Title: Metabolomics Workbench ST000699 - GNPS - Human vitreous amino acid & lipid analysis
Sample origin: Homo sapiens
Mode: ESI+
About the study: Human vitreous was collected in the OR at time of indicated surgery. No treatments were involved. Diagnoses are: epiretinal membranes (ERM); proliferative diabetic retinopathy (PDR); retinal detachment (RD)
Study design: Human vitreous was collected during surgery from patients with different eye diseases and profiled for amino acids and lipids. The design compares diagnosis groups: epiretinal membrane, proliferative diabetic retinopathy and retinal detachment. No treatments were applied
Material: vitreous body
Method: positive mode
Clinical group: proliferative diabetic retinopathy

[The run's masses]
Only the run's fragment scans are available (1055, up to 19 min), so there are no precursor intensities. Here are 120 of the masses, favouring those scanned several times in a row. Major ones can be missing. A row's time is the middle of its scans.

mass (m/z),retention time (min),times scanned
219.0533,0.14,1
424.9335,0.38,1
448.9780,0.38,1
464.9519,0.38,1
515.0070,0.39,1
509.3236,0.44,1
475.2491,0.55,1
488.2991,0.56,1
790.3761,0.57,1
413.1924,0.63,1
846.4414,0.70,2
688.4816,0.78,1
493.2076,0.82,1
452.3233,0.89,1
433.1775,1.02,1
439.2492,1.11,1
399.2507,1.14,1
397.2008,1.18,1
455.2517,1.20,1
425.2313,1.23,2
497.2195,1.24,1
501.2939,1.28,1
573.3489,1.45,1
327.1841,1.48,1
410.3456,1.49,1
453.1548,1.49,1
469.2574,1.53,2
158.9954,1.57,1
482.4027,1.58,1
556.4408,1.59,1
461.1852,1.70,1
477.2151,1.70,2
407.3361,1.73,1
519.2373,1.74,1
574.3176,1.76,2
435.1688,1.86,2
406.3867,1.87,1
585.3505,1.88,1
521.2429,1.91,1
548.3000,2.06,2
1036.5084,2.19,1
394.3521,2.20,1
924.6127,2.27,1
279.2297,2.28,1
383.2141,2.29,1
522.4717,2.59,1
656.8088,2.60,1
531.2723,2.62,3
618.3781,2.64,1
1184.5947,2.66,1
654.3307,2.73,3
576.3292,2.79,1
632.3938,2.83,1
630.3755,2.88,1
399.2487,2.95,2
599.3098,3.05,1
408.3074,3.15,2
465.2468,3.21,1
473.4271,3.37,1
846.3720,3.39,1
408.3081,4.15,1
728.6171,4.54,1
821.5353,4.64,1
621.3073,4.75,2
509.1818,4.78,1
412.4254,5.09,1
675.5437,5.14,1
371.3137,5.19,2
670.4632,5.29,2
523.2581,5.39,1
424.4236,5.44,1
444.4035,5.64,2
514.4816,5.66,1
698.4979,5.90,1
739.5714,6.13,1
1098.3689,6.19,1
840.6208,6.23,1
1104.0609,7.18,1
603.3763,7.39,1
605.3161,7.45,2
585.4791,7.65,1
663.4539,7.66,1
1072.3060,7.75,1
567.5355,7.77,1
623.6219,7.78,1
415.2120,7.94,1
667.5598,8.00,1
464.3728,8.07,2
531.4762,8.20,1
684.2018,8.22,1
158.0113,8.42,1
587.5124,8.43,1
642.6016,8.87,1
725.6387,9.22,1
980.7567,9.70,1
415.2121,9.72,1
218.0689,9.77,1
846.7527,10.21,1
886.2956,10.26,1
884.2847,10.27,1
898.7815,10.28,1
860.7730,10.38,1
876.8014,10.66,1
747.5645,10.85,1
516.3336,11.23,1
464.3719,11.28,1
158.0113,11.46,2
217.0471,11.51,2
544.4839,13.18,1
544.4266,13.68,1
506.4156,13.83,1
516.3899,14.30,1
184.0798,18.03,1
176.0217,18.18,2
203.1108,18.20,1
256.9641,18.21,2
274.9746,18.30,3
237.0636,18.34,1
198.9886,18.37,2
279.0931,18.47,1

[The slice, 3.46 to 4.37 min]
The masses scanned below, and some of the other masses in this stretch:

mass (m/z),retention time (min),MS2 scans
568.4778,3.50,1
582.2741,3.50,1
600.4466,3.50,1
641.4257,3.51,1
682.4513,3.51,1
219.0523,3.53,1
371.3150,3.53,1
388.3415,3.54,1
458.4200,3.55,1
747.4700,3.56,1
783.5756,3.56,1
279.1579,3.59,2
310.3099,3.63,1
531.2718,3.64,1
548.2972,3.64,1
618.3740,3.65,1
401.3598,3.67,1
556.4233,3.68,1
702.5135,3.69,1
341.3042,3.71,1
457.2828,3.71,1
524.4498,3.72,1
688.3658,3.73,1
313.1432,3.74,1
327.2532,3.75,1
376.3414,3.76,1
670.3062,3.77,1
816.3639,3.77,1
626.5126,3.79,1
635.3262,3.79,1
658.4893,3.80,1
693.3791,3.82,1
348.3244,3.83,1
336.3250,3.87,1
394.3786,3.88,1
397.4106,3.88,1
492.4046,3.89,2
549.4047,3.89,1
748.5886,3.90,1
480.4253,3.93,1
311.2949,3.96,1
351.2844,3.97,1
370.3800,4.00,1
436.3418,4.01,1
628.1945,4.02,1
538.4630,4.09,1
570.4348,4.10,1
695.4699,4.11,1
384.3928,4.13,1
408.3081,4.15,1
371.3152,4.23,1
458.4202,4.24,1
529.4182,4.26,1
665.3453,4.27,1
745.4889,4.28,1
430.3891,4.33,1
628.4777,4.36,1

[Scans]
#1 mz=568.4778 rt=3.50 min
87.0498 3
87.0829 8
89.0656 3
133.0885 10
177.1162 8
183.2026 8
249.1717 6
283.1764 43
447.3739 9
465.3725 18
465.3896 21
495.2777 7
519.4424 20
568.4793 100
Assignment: Ion formula probably C30H66NO8+.

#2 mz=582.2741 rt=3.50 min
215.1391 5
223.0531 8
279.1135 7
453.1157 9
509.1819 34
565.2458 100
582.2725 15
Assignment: Ion formula probably C29H46NO7P2+. Confidence 0.59.
Assigned peaks:
  582.2725 C29H46NO7P2+ (precursor)
  565.2458 C29H43O7P2+ (NH3 lost)

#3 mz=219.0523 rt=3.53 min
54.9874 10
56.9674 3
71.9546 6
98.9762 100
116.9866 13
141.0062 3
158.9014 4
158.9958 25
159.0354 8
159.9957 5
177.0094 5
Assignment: Likely metal adduct ion. Confidence 0.60.

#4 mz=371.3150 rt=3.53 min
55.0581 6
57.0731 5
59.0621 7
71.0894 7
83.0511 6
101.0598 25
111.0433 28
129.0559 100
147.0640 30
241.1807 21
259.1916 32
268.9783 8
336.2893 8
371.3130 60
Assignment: C22H42O4, seen as [M+H]+. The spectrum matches Di(2-ethylhexyl) adipate, C(C)C(CCCC)COC(=O)CCCCC(=O)OCC(CC)CCCC (MSI level 2).
Assigned peaks:
  371.3130 C22H43O4+ (precursor)
  259.1916 C14H27O4+ (C8H16 lost)
  241.1807 C14H25O3+ (C8H18O lost)
  111.0433 C6H7O2+
  101.0598 C5H9O2+

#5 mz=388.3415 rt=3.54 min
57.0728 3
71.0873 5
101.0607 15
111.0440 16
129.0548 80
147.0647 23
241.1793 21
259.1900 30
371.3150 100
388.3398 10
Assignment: Elutes with scan 4, and together they fit one molecule, C22H42O4, as [M+H]+ there and [M+NH4]+ here. So this ion is probably C22H46NO4+.
Assigned peaks:
  388.3398 C22H46NO4+ (precursor)
  371.3150 C22H43O4+ (NH3 lost)
  259.1900 C14H27O4+ (C8H19N lost)
  147.0647 C6H11O4+
  129.0548 C6H9O3+
  111.0440 C6H7O2+
  101.0607 C5H9O2+

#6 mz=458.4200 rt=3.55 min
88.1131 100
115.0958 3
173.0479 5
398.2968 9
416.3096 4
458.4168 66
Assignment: Small ions: 88.1131 C5H14N+. Formula candidates: C27H56NO4+ 0.50. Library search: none.

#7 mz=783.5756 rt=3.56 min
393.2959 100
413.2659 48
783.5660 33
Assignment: Likely formula C46H80O8 ([M+Na]+, ion C46H80NaO8+). This scan alone may not settle the call. Confidence 0.78.
Assigned peaks:
  783.5660 C46H80NaO8+ (precursor)
  413.2659 C24H38NaO4+
  393.2959 C22H42NaO4+

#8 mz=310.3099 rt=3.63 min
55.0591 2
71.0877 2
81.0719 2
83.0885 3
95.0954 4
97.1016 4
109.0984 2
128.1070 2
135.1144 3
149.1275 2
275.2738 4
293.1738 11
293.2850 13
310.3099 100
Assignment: Composition C20H40NO+; not identified further.

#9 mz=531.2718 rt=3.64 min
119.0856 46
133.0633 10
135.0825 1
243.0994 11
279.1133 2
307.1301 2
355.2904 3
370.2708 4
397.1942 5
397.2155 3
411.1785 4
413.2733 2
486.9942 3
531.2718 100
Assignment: Ion formula probably C33H39O6+. Another ion of the same compound would help confirm this. Confidence 0.84.
Assigned peaks:
  531.2718 C33H39O6+ (precursor)
  411.1785 C24H27O6+ (C9H12 lost)
  397.2155 C28H29O2+ (C5H10O4 lost)
  397.1942 C31H25+
  119.0856 C9H11+

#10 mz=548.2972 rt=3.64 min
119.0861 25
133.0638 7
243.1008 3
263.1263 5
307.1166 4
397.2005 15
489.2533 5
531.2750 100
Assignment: Likely formula C33H38O6 ([M+NH4]+, ion C33H42NO6+). Confidence 0.89.
Assigned peaks:
  531.2750 C33H39O6+ (NH3 lost)
  397.2005 C24H29O5+ (C9H13NO lost)
  307.1166 C16H19O6+
  263.1263 C15H19O4+
  133.0638 C9H9O+
  119.0861 C9H11+

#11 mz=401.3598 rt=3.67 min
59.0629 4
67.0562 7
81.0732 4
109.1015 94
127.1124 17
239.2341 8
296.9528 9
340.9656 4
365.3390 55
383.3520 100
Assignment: Losses from the precursor: H2O to 383.3520, 2 H2O to 365.3390. Small ions: 127.1124 C8H15O+, 109.1015 C8H13+. No formula scored well. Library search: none.

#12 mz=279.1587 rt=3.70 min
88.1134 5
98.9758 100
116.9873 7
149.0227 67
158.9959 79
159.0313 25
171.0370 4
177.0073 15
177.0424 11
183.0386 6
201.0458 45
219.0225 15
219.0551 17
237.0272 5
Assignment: Likely calcium adduct ion: CaC10H27N2O4+. Confidence 0.73.

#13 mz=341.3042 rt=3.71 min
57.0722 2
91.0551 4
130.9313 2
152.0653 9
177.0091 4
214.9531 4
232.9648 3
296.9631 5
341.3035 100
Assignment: Ion formula probably C21H41O3+. Another ion of the same compound would help confirm this.

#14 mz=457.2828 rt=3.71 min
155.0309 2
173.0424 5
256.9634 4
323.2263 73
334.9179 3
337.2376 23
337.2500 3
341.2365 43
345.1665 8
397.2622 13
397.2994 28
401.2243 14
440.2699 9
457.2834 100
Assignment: Losses from the precursor: C2H4O2 to 397.2622. Formula candidates: C21H47O6P2+ 0.22. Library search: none.

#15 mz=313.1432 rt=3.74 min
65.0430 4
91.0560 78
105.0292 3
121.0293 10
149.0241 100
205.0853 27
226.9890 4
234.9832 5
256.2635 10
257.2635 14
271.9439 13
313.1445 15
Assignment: Tentatively Benzyl butyl phthalate, CCCCOC(=O)c1ccccc1C(=O)OCc1ccccc1 or a related isomer (C19H20O4, [M+H]+). The call may need more than this one scan. Confidence 0.56.
Assigned peaks:
  313.1445 C19H21O4+ (precursor)
  205.0853 C12H13O3+ (C7H8O lost)
  149.0241 C8H5O3+ (C11H16O lost)
  121.0293 C7H5O2+ (C12H16O2 lost)

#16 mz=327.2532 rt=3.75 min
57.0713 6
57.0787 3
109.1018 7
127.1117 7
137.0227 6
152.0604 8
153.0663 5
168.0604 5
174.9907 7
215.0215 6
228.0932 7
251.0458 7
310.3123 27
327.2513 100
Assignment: Ion formula probably C19H35O4+. The call may need more than this one scan.

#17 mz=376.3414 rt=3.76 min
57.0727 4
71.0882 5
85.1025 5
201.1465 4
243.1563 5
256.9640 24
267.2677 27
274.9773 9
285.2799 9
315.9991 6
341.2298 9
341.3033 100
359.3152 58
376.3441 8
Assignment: A weak lead: MG 18:0, C21H42O4, [M+NH4]+. This scan alone may not settle the call. Confidence 0.61.
Assigned peaks:
  376.3441 C21H46NO4+ (precursor)
  359.3152 C21H43O4+ (NH3 lost)
  341.3033 C21H41O3+ (H2O + NH3 lost)
  285.2799 C18H37O2+ (C3H9NO2 lost)
  267.2677 C18H35O+

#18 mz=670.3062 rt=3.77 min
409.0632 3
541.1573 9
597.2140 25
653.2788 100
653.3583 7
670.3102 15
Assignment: Losses from the precursor: NH3 to 653.2788. Formula candidates: C32H48NO14+ 0.61. If right, neutral C32H44O14, [M+NH4]+. If C32H48NO14+: fragments: 653.2788 C32H45O14+, 597.2140 C28H37O14+, 541.1573 C24H29O14+. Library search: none.

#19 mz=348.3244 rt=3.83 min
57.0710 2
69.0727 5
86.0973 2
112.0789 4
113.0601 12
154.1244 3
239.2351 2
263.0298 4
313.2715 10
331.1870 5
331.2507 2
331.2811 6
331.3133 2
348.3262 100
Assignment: Ion formula probably C23H42NO+.

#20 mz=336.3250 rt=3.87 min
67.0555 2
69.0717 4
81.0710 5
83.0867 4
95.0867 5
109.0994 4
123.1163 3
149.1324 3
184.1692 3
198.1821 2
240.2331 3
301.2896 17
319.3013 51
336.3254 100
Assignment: Composition C22H42NO+; not identified further. Confidence 0.99.
Assigned peaks:
  336.3254 C22H42NO+ (precursor)
  319.3013 C22H39O+ (NH3 lost)
  301.2896 C22H37+ (H2O + NH3 lost)
  240.2331 C15H30NO+ (C7H12 lost)
  184.1692 C11H22NO+ (C11H20 lost)
  149.1324 C11H17+ (C11H25NO lost)
  123.1163 C9H15+
  95.0867 C7H11+
  83.0867 C6H11+
  81.0710 C6H9+

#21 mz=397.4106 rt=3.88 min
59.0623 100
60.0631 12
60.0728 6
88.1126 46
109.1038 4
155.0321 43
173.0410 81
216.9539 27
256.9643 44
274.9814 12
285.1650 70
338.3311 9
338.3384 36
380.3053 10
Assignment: Losses from the precursor: C3H9N to 338.3384. Small ions: 88.1126 C5H14N+. No formula scored well. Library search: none.

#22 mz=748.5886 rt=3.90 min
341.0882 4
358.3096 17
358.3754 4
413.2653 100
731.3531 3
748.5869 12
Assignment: Formula candidates: C41H83NO8P+ 0.20. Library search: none.

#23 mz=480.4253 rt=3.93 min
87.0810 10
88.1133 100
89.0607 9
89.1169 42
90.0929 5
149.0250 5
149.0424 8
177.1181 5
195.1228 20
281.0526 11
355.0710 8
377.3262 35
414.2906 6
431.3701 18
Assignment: Ion formula probably C26H58NO6+. The call may need more than this one scan.

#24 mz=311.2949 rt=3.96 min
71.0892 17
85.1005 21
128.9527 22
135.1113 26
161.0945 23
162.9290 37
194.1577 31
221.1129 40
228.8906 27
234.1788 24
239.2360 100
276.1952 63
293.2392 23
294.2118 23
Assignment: Small ions: 85.1005 C6H13+. No formula scored well. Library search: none.

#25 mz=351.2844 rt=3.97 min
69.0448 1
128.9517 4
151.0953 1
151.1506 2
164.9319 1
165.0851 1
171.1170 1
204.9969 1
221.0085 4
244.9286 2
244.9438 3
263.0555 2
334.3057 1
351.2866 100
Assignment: Small ions: 69.0448 C3H5N2+. No formula scored well. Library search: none.

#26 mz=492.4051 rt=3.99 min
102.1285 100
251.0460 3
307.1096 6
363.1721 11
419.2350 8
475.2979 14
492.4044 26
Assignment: Small ions: 102.1285 C6H16N+. Formula candidates: C30H54NO4+ 0.25. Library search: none.

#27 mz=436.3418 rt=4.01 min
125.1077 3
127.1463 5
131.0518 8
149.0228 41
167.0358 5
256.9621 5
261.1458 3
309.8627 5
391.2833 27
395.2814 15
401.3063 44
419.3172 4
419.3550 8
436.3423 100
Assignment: Composition C26H46NO4+; not identified further. Confidence 0.92.
Assigned peaks:
  436.3423 C26H46NO4+ (precursor)
  419.3172 C26H43O4+ (NH3 lost)
  401.3063 C26H41O3+ (H2O + NH3 lost)
  391.2833 C24H39O4+ (C2H7N lost)
  149.0228 C8H5O3+

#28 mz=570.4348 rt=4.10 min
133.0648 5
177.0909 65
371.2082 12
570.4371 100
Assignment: Formula candidates: C32H60NO7+ 0.80. If C32H60NO7+: fragments: 371.2082 C19H31O7+, 177.0909 C11H13O2+, 133.0648 C9H9O+. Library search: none.

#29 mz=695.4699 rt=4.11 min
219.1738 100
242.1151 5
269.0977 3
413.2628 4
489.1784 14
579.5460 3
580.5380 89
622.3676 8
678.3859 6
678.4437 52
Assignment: Ion formula probably C40H63N4O6+. Confidence 0.67.
Assigned peaks:
  678.4437 C40H60N3O6+ (NH3 lost)
  219.1738 C15H23O+

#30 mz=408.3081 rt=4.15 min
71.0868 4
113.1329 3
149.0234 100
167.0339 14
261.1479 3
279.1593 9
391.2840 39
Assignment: Likely formula C24H38O4 ([M+NH4]+, ion C24H42NO4+). Confidence 0.87.
Assigned peaks:
  391.2840 C24H39O4+ (NH3 lost)
  279.1593 C16H23O4+ (C8H19N lost)
  167.0339 C8H7O4+
  149.0234 C8H5O3+

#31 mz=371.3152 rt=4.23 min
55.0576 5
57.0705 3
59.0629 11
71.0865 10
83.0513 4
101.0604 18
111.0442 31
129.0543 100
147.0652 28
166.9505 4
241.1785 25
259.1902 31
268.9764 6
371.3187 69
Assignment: Likely formula C22H42O4 ([M+H]+, ion C22H43O4+). Confidence 0.99.
Assigned peaks:
  371.3187 C22H43O4+ (precursor)
  259.1902 C14H27O4+ (C8H16 lost)
  241.1785 C14H25O3+ (C8H18O lost)
  147.0652 C6H11O4+
  129.0543 C6H9O3+
  111.0442 C6H7O2+
  101.0604 C5H9O2+
  71.0865 C5H11+

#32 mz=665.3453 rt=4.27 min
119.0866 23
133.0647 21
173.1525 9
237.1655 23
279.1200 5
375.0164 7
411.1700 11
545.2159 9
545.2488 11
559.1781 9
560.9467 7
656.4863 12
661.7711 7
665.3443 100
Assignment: Small ions: 119.0866 C9H11+. No formula scored well. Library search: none.

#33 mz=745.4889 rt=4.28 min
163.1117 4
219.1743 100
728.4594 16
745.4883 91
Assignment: Tentatively CC(C)(C)c1cc(Cn2c(=O)n(Cc3cc(C(C)(C)C)c(O)c(C(C)(C)C)c3)c(=O)n(Cc3cc(C(C)(C)C)c(O)c(C(C)(C)C)c3)c2=O)ccc1O (C44H61N3O6, [M+NH4]+). Confidence 0.67. Class: Benzene and substituted derivatives.
Ranked candidates for C44H61N3O6 [M+NH4]+:
  CC(C)(C)c1cc(Cn2c(=O)n(Cc3cc(C(C)(C)C)c(O)c(C(C)(C)C)c3)c(=O)n(Cc3cc(C(C)(C)C)c(O)c(C(C)(C)C)c3)c2=O)ccc1O, p=67%
  not listed, p=33%
Assigned peaks:
  745.4883 C44H65N4O6+ (precursor)
  728.4594 C44H62N3O6+ (NH3 lost)
  219.1743 C15H23O+
  163.1117 C11H15O+

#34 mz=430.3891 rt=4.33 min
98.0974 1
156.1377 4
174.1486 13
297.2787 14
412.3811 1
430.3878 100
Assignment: Likely formula C25H51NO4 ([M+H]+, ion C25H52NO4+). Confidence 0.98. Class: Fatty Acyls.
Ranked candidates for C25H51NO4 [M+H]+:
  CCCCCCCCCCCCCCCC(=O)OC(C)CN(CC(C)O)CC(C)O (in silico), p=17%
  not listed, p=83%
Assigned peaks:
  430.3878 C25H52NO4+ (precursor)
  412.3811 C25H50NO3+ (H2O lost)
  297.2787 C19H37O2+ (C6H15NO2 lost)
  174.1486 C9H20NO2+
  156.1377 C9H18NO+
  98.0974 C6H12N+

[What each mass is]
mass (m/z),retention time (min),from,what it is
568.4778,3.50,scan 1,tentatively C30H66NO8+
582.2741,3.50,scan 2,tentatively C29H46NO7P2+
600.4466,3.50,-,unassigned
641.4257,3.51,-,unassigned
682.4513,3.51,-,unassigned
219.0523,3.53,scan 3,probably a metal adduct ion
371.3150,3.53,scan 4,"putatively Di(2-ethylhexyl) adipate, C22H42O4 [M+H]+, usually a lab contaminant"
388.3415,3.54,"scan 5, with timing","probably [M+NH4]+ of the molecule that gives 371.3150 (putatively Di(2-ethylhexyl) adipate), usually a lab contaminant"
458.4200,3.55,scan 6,unassigned
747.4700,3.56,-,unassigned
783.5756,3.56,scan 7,probably C46H80O8 [M+Na]+
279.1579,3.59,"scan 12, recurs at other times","probably a calcium adduct ion (perhaps background, or a peak's tail)"
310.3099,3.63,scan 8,probably C20H40NO+
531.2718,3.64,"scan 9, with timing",probably [M+H]+ of the molecule that gives 548.2972 (C33H38O6)
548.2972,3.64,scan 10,probably C33H38O6 [M+NH4]+
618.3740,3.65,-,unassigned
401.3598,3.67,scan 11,unassigned
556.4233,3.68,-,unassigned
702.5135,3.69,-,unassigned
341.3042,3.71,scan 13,tentatively C21H41O3+
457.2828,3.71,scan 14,unassigned
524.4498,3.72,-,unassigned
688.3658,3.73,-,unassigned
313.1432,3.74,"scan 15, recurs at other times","tentatively Benzyl butyl phthalate or an isomer, C19H20O4 [M+H]+, usually a lab contaminant (perhaps background, or a peak's tail)"
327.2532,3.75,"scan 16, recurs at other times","tentatively C19H35O4+ (perhaps background, or a peak's tail)"
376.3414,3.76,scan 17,"tentatively MG 18:0, C21H42O4 [M+NH4]+"
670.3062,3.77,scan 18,unassigned
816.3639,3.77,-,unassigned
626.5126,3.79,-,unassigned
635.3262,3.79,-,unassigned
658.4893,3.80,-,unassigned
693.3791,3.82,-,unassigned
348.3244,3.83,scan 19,tentatively C23H42NO+
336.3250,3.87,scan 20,C22H42NO+
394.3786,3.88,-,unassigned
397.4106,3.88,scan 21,unassigned
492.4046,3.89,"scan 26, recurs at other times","unassigned (perhaps background, or a peak's tail)"
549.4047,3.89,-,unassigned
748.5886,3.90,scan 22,unassigned
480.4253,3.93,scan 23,tentatively C26H58NO6+
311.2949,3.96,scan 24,unassigned
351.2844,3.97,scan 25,unassigned
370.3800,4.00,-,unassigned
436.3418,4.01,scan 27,C26H46NO4+
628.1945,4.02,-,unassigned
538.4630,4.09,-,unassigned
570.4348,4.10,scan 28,unassigned
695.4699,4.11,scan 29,tentatively C40H63N4O6+
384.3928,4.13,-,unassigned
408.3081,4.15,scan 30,probably C24H38O4 [M+NH4]+
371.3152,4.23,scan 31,probably C22H42O4 [M+H]+
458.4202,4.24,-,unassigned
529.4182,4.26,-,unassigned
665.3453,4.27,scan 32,unassigned
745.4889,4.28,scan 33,"tentatively CC(C)(C)c1cc(Cn2c(=O)n(Cc3cc(C(C)(C)C)c(O)c(C(C)(C)C)c3)c(=O)n(Cc3cc(C(C)(C)C)c(O)c(C(C)(C)C)c3)c2=O)ccc1O, C44H61N3O6 [M+NH4]+, usually a lab contaminant"
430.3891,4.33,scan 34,probably C25H51NO4 [M+H]+
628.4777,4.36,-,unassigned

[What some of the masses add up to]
- At 3.53 min, 2 masses probably come from one molecule, putatively Di(2-ethylhexyl) adipate (C22H42O4), usually a lab contaminant: 371.3150 [M+H]+ and 388.3415 [M+NH4]+.
- At 3.64 min, 2 masses probably come from one molecule, C33H38O6: 548.2972 [M+NH4]+ and 531.2718 [M+H]+.